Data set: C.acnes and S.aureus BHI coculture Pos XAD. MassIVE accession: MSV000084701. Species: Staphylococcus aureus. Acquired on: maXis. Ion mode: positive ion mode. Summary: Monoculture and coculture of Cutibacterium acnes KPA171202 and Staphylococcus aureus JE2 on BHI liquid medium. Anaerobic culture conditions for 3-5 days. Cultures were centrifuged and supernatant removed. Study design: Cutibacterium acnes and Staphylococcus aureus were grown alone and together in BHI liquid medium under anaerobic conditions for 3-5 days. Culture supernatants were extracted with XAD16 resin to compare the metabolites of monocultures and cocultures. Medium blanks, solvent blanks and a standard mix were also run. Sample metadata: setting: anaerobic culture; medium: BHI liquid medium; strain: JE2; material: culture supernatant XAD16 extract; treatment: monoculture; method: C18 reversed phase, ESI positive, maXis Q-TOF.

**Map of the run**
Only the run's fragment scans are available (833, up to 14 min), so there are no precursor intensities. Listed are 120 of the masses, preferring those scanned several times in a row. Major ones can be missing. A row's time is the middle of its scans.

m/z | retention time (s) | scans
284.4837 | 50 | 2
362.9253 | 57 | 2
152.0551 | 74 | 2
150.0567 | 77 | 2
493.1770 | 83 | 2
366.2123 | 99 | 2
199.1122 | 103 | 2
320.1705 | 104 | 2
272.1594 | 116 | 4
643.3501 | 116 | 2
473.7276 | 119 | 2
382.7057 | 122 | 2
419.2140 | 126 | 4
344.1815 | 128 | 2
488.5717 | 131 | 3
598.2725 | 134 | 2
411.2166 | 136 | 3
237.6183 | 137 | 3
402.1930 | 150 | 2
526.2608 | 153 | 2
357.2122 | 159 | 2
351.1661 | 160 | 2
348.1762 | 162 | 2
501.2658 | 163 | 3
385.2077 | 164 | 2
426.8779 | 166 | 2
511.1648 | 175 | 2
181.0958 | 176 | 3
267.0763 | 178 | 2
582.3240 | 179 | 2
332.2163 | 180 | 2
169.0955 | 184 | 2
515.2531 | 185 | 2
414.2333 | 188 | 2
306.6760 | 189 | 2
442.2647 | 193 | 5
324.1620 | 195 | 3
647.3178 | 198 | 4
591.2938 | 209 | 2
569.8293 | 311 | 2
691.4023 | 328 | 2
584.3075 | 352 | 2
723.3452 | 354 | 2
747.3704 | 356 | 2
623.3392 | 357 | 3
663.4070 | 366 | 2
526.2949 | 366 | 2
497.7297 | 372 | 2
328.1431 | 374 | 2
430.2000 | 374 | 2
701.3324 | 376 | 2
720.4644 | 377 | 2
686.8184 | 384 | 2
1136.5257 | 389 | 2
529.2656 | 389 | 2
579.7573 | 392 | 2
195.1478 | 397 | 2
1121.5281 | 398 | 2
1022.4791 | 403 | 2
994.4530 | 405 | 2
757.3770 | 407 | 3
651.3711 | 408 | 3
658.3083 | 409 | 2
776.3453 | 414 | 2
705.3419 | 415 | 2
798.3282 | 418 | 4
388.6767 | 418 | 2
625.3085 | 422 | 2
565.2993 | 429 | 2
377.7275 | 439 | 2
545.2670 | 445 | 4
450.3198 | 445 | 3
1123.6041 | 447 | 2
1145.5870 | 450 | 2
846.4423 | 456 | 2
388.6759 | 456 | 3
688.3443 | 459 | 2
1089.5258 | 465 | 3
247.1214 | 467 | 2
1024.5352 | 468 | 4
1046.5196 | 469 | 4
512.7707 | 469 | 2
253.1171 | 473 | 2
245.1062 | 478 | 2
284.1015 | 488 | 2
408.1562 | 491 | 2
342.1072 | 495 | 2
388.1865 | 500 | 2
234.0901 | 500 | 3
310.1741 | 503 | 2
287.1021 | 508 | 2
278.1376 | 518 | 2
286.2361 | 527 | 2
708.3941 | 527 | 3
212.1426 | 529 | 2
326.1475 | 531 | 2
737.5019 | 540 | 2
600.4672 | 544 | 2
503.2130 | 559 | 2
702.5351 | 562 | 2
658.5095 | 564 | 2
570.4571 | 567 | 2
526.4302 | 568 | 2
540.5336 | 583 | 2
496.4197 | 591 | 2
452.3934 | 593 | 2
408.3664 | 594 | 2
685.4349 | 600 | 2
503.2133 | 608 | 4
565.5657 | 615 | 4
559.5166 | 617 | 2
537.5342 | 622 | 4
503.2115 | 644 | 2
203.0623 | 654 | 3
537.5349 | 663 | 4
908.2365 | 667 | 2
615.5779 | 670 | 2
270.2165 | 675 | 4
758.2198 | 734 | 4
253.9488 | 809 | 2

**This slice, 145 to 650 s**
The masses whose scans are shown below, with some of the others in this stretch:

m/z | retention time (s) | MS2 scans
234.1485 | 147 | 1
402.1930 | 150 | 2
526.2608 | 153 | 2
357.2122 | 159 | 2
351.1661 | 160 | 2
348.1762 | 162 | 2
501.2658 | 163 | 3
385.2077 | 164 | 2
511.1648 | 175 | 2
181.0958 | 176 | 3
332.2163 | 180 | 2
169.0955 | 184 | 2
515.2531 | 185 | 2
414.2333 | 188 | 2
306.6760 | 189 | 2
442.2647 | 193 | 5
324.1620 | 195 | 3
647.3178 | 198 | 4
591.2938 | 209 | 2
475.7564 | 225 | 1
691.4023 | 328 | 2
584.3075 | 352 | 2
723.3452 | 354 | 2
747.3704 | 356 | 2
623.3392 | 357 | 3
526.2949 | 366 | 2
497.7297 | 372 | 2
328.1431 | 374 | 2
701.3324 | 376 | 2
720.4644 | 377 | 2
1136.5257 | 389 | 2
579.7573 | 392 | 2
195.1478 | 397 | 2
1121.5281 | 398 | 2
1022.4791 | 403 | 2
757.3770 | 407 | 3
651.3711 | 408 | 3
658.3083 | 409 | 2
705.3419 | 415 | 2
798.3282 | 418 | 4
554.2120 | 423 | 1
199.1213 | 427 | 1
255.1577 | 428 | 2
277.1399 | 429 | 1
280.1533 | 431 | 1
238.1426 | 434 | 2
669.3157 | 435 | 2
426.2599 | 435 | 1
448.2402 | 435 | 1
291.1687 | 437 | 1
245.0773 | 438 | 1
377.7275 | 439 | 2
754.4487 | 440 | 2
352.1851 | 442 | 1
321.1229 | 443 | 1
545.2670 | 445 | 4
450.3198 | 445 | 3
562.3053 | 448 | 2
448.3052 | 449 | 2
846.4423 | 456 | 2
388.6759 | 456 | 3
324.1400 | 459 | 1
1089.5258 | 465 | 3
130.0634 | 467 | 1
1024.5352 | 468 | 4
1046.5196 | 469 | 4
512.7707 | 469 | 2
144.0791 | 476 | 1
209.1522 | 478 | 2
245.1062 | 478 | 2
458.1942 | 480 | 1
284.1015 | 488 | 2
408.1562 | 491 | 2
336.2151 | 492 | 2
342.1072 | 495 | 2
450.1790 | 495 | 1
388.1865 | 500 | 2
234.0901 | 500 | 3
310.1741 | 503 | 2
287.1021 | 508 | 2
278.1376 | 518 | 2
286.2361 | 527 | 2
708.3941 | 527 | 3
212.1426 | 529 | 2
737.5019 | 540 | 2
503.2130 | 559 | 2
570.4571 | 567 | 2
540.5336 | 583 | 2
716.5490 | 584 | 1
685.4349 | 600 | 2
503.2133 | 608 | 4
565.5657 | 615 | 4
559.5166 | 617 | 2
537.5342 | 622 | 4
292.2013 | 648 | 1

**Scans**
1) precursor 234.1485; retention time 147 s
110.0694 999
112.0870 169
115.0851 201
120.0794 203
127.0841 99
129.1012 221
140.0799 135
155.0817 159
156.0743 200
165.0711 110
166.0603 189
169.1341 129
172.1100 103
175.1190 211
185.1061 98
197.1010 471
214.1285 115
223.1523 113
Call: Tentative composition C14H20NO2+. Some main peaks are unassigned, so the spectrum may be mixed.

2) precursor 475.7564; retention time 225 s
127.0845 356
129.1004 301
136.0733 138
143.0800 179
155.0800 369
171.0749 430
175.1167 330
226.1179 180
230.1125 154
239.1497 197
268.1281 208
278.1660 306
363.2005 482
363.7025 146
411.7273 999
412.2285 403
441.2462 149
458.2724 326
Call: Fragments with one fitting formula: 143.0800 C6H11N2O2+.

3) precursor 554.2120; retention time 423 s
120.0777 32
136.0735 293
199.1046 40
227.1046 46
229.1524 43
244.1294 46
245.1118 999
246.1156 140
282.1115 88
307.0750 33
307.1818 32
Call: Tentative composition C28H32N3O9+. This scan alone may not settle the call. Estimated probability 0.73.
Peaks:
  136.0735 = C8H10NO+
  199.1046 = C9H15N2O3+
  227.1046 = C15H15O2+
  229.1524 = C11H21N2O3+
  244.1294 = C15H18NO2+
  245.1118 = C10H17N2O5+
  282.1115 = C17H16NO3+

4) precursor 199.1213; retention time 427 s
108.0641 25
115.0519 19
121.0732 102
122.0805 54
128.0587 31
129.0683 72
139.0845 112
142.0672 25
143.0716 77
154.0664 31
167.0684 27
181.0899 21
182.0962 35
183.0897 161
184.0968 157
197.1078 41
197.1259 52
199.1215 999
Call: Composition C13H15N2+; not identified further. This scan alone may not settle the call.

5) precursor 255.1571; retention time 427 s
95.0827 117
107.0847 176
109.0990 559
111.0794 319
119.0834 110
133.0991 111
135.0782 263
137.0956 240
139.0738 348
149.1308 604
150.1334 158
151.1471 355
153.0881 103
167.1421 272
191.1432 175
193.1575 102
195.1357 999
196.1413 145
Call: C14H23O4+; most likely C14H22O4 as [M+H]+. No structure assigned. Estimated probability 0.87.
Peaks:
  107.0847 = C8H11+ loss of C6H12O4
  111.0794 = C7H11O+ loss of C7H12O3
  119.0834 = C9H11+ loss of C5H12O4
  133.0991 = C10H13+ loss of C4H10O4
  135.0782 = C9H11O+ loss of C5H12O3
  137.0956 = C9H13O+ loss of C5H10O3
  139.0738 = C8H11O2+ loss of C6H12O2
  149.1308 = C11H17+ loss of C3H6O4
  151.1471 = C11H19+ loss of C3H4O4
  167.1421 = C11H19O+ loss of C3H4O3
  193.1575 = C13H21O+ loss of CH2O3
  195.1357 = C12H19O2+ loss of C2H4O2

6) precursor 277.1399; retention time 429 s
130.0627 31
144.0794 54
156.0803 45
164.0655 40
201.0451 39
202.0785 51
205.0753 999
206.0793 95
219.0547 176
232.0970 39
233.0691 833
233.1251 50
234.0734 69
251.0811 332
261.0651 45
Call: Appears at about the same time as scan 5, and together they fit one molecule, C14H22O4, as [M+H]+ there and [M+Na]+ here. The ion is then C14H22NaO4+.

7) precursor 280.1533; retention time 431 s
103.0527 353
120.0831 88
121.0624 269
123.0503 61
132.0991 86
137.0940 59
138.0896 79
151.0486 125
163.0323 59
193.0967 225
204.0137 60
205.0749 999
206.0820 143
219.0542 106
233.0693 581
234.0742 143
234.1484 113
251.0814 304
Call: Tentative composition C15H22NO4+.

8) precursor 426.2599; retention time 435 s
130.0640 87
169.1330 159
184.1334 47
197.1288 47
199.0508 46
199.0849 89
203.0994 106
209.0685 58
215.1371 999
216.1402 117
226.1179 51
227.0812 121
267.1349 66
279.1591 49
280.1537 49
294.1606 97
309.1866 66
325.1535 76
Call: Tentative composition C21H36N3O6+. This scan alone may not settle the call. Estimated probability 0.68.
Peaks:
  130.0640 = C9H8N+
  199.0849 = C12H11N2O+
  203.0994 = C8H15N2O4+
  209.0685 = C13H9N2O+
  215.1371 = C10H19N2O3+
  267.1349 = C18H19O2+

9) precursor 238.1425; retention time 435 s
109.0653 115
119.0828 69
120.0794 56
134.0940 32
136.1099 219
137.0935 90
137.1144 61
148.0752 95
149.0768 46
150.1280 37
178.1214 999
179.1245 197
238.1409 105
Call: C13H20NO3+; most likely C13H19NO3 as [M+H]+. No structure assigned. This scan alone may not settle the call. Estimated probability 0.83.
Peaks:
  120.0794 = C8H10N+ loss of C5H10O3
  136.1099 = C9H14N+ loss of C4H6O3
  148.0752 = C9H10NO+ loss of C4H10O2
  178.1214 = C11H16NO+ loss of C2H4O2
  238.1409 = C13H20NO3+ precursor

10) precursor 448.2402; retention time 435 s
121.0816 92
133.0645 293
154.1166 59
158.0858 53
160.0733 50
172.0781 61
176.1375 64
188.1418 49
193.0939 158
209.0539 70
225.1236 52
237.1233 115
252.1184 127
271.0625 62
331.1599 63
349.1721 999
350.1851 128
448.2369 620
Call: Tentative composition C21H35N3NaO6+. Another ion of the same compound would help confirm this. Estimated probability 0.64.
Peaks:
  133.0645 = C9H9O+
  160.0733 = C10H10NO+
  176.1375 = C7H18N3O2+
  188.1418 = C13H18N+
  193.0939 = C8H14N2NaO2+
  209.0539 = C9H9N2O4+
  225.1236 = C14H18NaO+
  237.1233 = C15H18NaO+
  252.1184 = C11H19NNaO4+ loss of C10H16N2O2
  331.1599 = C16H24N2NaO4+ loss of C5H11NO2
  448.2369 = C21H35N3NaO6+ precursor

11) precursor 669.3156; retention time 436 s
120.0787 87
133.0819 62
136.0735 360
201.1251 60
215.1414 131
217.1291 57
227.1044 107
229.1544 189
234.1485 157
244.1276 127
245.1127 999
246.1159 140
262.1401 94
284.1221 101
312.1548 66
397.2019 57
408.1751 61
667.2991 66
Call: Tentative composition C39H45N2O8+. This scan alone may not settle the call.

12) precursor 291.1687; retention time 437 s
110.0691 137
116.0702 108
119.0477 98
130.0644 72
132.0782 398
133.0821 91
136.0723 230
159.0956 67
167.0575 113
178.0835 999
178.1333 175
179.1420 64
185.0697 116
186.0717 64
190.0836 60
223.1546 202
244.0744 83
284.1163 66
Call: C16H23N2O3+; most likely C16H22N2O3 as [M+H]+. No structure assigned. This scan alone may not settle the call. Estimated probability 0.90.
Peaks:
  116.0702 = C5H10NO2+ loss of C11H13NO
  119.0477 = C8H7O+ loss of C8H16N2O2
  130.0644 = C9H8N+ loss of C7H15NO3
  178.0835 = C10H12NO2+ loss of C6H11NO
  178.1333 = C12H18O+•
  179.1420 = C12H19O+ loss of C4H4N2O2
  190.0836 = C11H12NO2+ loss of C5H11NO
  223.1546 = C13H21NO2+•

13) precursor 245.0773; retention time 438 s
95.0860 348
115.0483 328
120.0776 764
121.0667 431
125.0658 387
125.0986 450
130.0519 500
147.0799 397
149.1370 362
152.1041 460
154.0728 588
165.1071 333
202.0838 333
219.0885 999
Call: Tentative composition C12H14NaO4+. This scan alone may not settle the call. Some main peaks are unassigned, so the spectrum may be mixed.

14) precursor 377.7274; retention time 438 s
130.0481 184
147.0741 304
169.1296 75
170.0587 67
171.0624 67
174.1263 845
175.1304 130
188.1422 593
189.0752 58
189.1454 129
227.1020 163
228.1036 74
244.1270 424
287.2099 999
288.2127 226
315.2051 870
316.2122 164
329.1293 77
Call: Fragments with one fitting formula: 174.1263 C12H16N+, 147.0741 C5H11N2O3+, 130.0481 C5H8NO3+.

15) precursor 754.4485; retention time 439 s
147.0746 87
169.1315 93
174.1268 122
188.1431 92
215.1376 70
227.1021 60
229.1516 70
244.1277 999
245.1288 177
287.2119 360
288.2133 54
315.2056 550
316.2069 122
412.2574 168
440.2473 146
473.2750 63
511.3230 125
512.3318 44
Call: Fragments with one fitting formula: 174.1268 C12H16N+, 147.0746 C5H11N2O3+.

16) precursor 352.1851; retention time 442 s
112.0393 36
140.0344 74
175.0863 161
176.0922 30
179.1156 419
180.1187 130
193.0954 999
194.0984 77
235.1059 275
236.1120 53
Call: Tentative composition C17H26N3O5+. Estimated probability 0.79.
Peaks:
  179.1156 = C10H15N2O+ loss of C7H11NO4
  193.0954 = C10H13N2O2+ loss of C7H13NO3
  235.1059 = C12H15N2O3+ loss of C5H11NO2

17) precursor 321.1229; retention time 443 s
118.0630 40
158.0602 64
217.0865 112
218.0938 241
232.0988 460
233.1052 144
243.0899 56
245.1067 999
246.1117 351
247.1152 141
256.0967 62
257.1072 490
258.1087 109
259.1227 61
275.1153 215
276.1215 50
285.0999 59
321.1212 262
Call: Precursor loses CH2O2 to 275.1153. Candidate ion formulas, none certain: C16H18FN2O4+, score 0.39.

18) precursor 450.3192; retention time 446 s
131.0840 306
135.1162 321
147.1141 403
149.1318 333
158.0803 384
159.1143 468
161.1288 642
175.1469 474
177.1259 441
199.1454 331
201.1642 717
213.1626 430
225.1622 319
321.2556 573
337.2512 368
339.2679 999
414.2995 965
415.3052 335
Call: Composition C26H44NO5+; not identified further. Estimated probability 1.00. Class: Steroids and steroid derivatives.
Peaks:
  131.0840 = C10H11+
  135.1162 = C10H15+
  149.1318 = C11H17+
  158.0803 = C7H12NO3+
  159.1143 = C12H15+
  175.1469 = C13H19+
  177.1259 = C12H17O+
  199.1454 = C15H19+
  213.1626 = C16H21+
  225.1622 = C17H21+
  321.2556 = C24H33+
  337.2512 = C24H33O+

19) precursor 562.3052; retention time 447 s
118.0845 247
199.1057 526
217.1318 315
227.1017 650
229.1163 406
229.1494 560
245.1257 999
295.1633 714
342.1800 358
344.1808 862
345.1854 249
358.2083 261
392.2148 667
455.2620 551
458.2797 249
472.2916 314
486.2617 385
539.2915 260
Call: Fragments with one fitting formula: 118.0845 C5H12NO2+.

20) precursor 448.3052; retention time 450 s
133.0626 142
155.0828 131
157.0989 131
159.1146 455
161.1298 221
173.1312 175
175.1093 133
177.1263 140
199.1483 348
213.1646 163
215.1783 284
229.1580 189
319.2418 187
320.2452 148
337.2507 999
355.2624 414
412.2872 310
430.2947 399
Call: Composition C26H42NO5+; not identified further. Estimated probability 0.98. Class: Steroids and steroid derivatives. This scan alone may not settle the call.
Peaks:
  133.0626 = C9H9O+
  157.0989 = C12H13+
  159.1146 = C12H15+
  173.1312 = C13H17+
  175.1093 = C12H15O+
  177.1263 = C12H17O+
  215.1783 = C16H23+
  320.2452 = C24H32+•
  337.2507 = C24H33O+
Candidates, with the chance of each:
  glycohyocholic acid, CC(CCC(=O)NCC(=O)O)C1CCC2C3C(O)C(O)C4CC(O)CCC4(C)C3CCC12C as [M+H-H2O]+: 7%
  7-oxo-glycolithocholate, CC(CCC(=O)NCC(=O)O)C1CCC2C3C(=O)CC4CC(O)CCC4(C)C3CCC12C as [M+H]+: 3%
  something else: 90%

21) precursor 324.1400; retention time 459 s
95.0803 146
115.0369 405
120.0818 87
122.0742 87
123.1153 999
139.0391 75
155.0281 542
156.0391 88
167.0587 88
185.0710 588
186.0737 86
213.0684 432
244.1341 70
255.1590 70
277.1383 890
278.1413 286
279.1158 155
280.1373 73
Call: Composition C14H23NNaO6+; not identified further. This scan alone may not settle the call.

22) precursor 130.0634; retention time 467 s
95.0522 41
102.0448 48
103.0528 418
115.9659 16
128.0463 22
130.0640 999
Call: Precursor loses HCN to 103.0528. Fragments with one fitting formula: 103.0528 C8H7+.

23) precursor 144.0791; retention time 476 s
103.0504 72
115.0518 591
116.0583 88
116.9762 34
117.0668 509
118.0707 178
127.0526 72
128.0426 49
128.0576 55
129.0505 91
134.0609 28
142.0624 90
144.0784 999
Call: Precursor loses NH3 to 127.0526, HCN to 117.0668. Fragments with one fitting formula: 127.0526 C10H7+.

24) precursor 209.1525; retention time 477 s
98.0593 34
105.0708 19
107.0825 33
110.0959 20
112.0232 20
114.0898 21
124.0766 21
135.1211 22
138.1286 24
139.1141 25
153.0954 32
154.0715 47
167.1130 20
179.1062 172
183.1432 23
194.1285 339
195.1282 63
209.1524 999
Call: C13H21O2+; most likely C13H20O2 as [M+H]+. No structure assigned. This scan alone may not settle the call. Estimated probability 0.73.
Peaks:
  194.1285 = C12H18O2+•
  209.1524 = C13H21O2+ precursor

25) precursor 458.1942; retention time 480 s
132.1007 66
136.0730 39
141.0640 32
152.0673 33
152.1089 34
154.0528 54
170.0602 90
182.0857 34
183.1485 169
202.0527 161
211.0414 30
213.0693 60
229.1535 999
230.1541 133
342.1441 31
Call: Tentative composition C20H32N3O7S+. Estimated probability 0.60.
Peaks:
  132.1007 = C6H14NO2+
  154.0528 = C4H12NO3S+
  183.1485 = C10H19N2O+
  202.0527 = C11H10N2S+•
  213.0693 = C5H13N2O7+
  229.1535 = C11H21N2O3+

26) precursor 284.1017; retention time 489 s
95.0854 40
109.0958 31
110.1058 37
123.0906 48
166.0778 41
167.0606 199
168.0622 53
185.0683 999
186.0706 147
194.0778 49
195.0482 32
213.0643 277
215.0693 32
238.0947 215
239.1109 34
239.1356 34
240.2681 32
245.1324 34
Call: C15H14N3O3+; most likely C15H13N3O3 as [M+H]+. No structure assigned. This scan alone may not settle the call. Estimated probability 0.70.
Peaks:
  185.0683 = C11H9N2O+ loss of C4H5NO2
  213.0643 = C12H9N2O2+ loss of C3H5NO
  238.0947 = C14H12N3O+ loss of CH2O2

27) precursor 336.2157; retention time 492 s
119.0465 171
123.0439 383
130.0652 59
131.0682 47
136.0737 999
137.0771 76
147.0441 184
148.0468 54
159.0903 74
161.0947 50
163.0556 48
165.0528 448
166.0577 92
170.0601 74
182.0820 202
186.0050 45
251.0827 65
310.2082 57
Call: [M+H]+ of C19H29NO4; a weak lead is C10:0 N-Acyl Tyrosine, CCCCCCCCCC(=O)NC(Cc1ccc(O)cc1)C(=O)O or something close to it. This scan alone may not settle the call. Estimated probability 0.69.
Peaks:
  131.0682 = C6H11O3+
  136.0737 = C8H10NO+
  161.0947 = C11H13O+ loss of C8H17NO3
  165.0528 = C9H9O3+ loss of C10H21NO
Candidates for C19H29NO4 [M+H]+, with the chance of each:
  C10:0 N-Acyl Tyrosine, CCCCCCCCCC(=O)NC(Cc1ccc(O)cc1)C(=O)O: 39%
  something else: 61%

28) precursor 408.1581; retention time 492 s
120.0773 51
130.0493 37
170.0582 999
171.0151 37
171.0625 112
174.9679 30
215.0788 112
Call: Candidate ion formulas, none certain: C19H26N3O5S+, score 0.29.

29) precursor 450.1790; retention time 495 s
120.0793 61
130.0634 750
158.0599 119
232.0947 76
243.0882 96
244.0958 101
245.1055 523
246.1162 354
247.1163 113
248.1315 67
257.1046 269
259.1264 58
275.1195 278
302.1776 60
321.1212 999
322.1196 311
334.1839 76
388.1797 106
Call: Fragments with one fitting formula: 130.0634 C9H8N+, 120.0793 C8H10N+. Possible markers: 130.0634 (indole methylene).

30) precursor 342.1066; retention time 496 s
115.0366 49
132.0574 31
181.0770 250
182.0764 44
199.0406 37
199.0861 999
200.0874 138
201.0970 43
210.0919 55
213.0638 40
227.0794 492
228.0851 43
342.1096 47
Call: Tentative composition C17H16N3O5+. This scan alone may not settle the call.

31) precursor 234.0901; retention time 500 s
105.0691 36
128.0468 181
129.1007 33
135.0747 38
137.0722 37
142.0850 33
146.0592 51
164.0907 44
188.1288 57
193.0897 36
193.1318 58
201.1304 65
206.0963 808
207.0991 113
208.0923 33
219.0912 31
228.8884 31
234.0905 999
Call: Tentative composition C16H12NO+. The call may need more than this one scan.

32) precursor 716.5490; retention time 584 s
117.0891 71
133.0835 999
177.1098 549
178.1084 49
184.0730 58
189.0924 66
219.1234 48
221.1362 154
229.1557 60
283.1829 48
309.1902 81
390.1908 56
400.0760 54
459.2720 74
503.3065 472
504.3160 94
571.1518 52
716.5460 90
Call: Tentative composition C36H78NO12+. This scan alone may not settle the call.

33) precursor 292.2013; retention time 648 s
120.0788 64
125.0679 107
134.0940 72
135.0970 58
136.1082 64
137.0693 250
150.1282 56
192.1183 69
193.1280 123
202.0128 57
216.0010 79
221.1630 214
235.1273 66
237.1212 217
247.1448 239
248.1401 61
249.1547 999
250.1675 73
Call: Fragments with one fitting formula: 120.0788 C8H10N+.

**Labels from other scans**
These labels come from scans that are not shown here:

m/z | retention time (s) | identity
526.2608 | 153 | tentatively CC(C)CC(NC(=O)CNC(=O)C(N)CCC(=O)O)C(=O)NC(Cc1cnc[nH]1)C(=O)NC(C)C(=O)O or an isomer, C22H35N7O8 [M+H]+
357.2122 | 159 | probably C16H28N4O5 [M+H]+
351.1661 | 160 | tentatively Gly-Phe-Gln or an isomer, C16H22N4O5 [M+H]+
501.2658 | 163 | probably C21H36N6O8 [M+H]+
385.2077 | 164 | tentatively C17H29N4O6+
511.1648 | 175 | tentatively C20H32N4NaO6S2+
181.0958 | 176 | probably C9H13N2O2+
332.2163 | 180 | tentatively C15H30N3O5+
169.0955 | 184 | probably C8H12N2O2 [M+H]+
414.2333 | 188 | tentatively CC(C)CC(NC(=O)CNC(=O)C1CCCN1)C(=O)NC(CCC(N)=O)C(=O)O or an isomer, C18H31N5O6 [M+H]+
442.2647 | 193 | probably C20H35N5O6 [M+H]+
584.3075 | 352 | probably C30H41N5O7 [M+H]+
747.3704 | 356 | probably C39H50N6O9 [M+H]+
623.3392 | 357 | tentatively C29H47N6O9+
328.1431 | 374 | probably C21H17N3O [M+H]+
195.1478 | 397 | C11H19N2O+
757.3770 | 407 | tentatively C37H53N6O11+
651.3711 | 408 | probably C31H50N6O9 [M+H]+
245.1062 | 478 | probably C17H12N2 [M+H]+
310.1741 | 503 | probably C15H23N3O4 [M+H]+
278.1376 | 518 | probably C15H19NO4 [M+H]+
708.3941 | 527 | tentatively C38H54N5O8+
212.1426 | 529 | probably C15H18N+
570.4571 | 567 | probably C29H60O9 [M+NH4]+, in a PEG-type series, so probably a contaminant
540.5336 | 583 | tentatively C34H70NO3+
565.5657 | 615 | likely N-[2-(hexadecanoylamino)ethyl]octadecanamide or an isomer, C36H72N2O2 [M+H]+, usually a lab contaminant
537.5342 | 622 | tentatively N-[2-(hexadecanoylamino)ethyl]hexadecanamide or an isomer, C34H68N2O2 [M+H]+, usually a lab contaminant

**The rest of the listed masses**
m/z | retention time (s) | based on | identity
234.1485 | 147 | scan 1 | tentatively C14H20NO2+ (the spectrum may be mixed)
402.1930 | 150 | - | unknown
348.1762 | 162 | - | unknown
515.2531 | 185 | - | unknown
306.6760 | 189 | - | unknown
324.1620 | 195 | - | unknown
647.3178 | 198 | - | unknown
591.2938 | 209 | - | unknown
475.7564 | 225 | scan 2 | unknown
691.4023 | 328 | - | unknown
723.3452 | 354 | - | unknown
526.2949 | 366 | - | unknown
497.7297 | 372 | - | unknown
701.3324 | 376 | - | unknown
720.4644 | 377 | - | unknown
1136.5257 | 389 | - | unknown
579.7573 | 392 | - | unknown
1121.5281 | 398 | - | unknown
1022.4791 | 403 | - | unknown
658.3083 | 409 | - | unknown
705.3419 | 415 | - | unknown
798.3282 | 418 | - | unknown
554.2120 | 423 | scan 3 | tentatively C28H32N3O9+
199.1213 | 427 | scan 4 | probably C13H15N2+
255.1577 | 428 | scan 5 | probably C14H22O4 [M+H]+
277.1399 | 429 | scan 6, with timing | probably [M+Na]+ of the molecule that gives 255.1577 (C14H22O4)
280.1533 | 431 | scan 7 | tentatively C15H22NO4+
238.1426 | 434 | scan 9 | probably C13H19NO3 [M+H]+
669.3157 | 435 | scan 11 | tentatively C39H45N2O8+
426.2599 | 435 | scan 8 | tentatively C21H36N3O6+
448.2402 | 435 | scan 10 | tentatively C21H35N3NaO6+
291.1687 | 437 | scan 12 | probably C16H22N2O3 [M+H]+
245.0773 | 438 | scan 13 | tentatively C12H14NaO4+ (the spectrum may be mixed)
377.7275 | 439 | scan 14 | unknown
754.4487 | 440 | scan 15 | unknown
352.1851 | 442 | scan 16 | tentatively C17H26N3O5+
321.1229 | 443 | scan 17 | unknown
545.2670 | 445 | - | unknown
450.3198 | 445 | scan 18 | C26H44NO5+
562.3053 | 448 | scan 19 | unknown
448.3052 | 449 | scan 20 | probably C26H42NO5+
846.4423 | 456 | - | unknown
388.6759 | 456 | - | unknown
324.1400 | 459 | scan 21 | probably C14H23NNaO6+
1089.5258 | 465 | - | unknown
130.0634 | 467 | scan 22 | unknown
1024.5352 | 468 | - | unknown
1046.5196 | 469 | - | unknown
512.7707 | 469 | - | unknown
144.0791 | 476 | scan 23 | unknown
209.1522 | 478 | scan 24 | probably C13H20O2 [M+H]+
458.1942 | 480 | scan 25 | tentatively C20H32N3O7S+
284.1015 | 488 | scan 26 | probably C15H13N3O3 [M+H]+
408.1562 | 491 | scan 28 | unknown
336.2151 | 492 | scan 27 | tentatively C10:0 N-Acyl Tyrosine or an isomer, C19H29NO4 [M+H]+
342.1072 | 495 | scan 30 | tentatively C17H16N3O5+
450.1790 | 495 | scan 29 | unknown
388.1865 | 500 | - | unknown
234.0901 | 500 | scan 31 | tentatively C16H12NO+
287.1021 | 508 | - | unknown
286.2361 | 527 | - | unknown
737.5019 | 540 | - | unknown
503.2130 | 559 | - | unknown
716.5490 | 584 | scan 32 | tentatively C36H78NO12+
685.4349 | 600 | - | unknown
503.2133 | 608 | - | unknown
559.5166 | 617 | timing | probably [M+Na]+ of the molecule that gives 537.5342 (tentatively N-[2-(hexadecanoylamino)ethyl]hexadecanamide or an isomer), usually a lab contaminant
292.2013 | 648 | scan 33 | unknown

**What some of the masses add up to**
- At 428 s, 2 masses probably come from one molecule, C14H22O4: 255.1577 [M+H]+ and 277.1399 [M+Na]+.
- At 622 s, 2 masses probably come from one molecule, tentatively N-[2-(hexadecanoylamino)ethyl]hexadecanamide or an isomer (C34H68N2O2), usually a lab contaminant: 537.5342 [M+H]+ and 559.5166 [M+Na]+.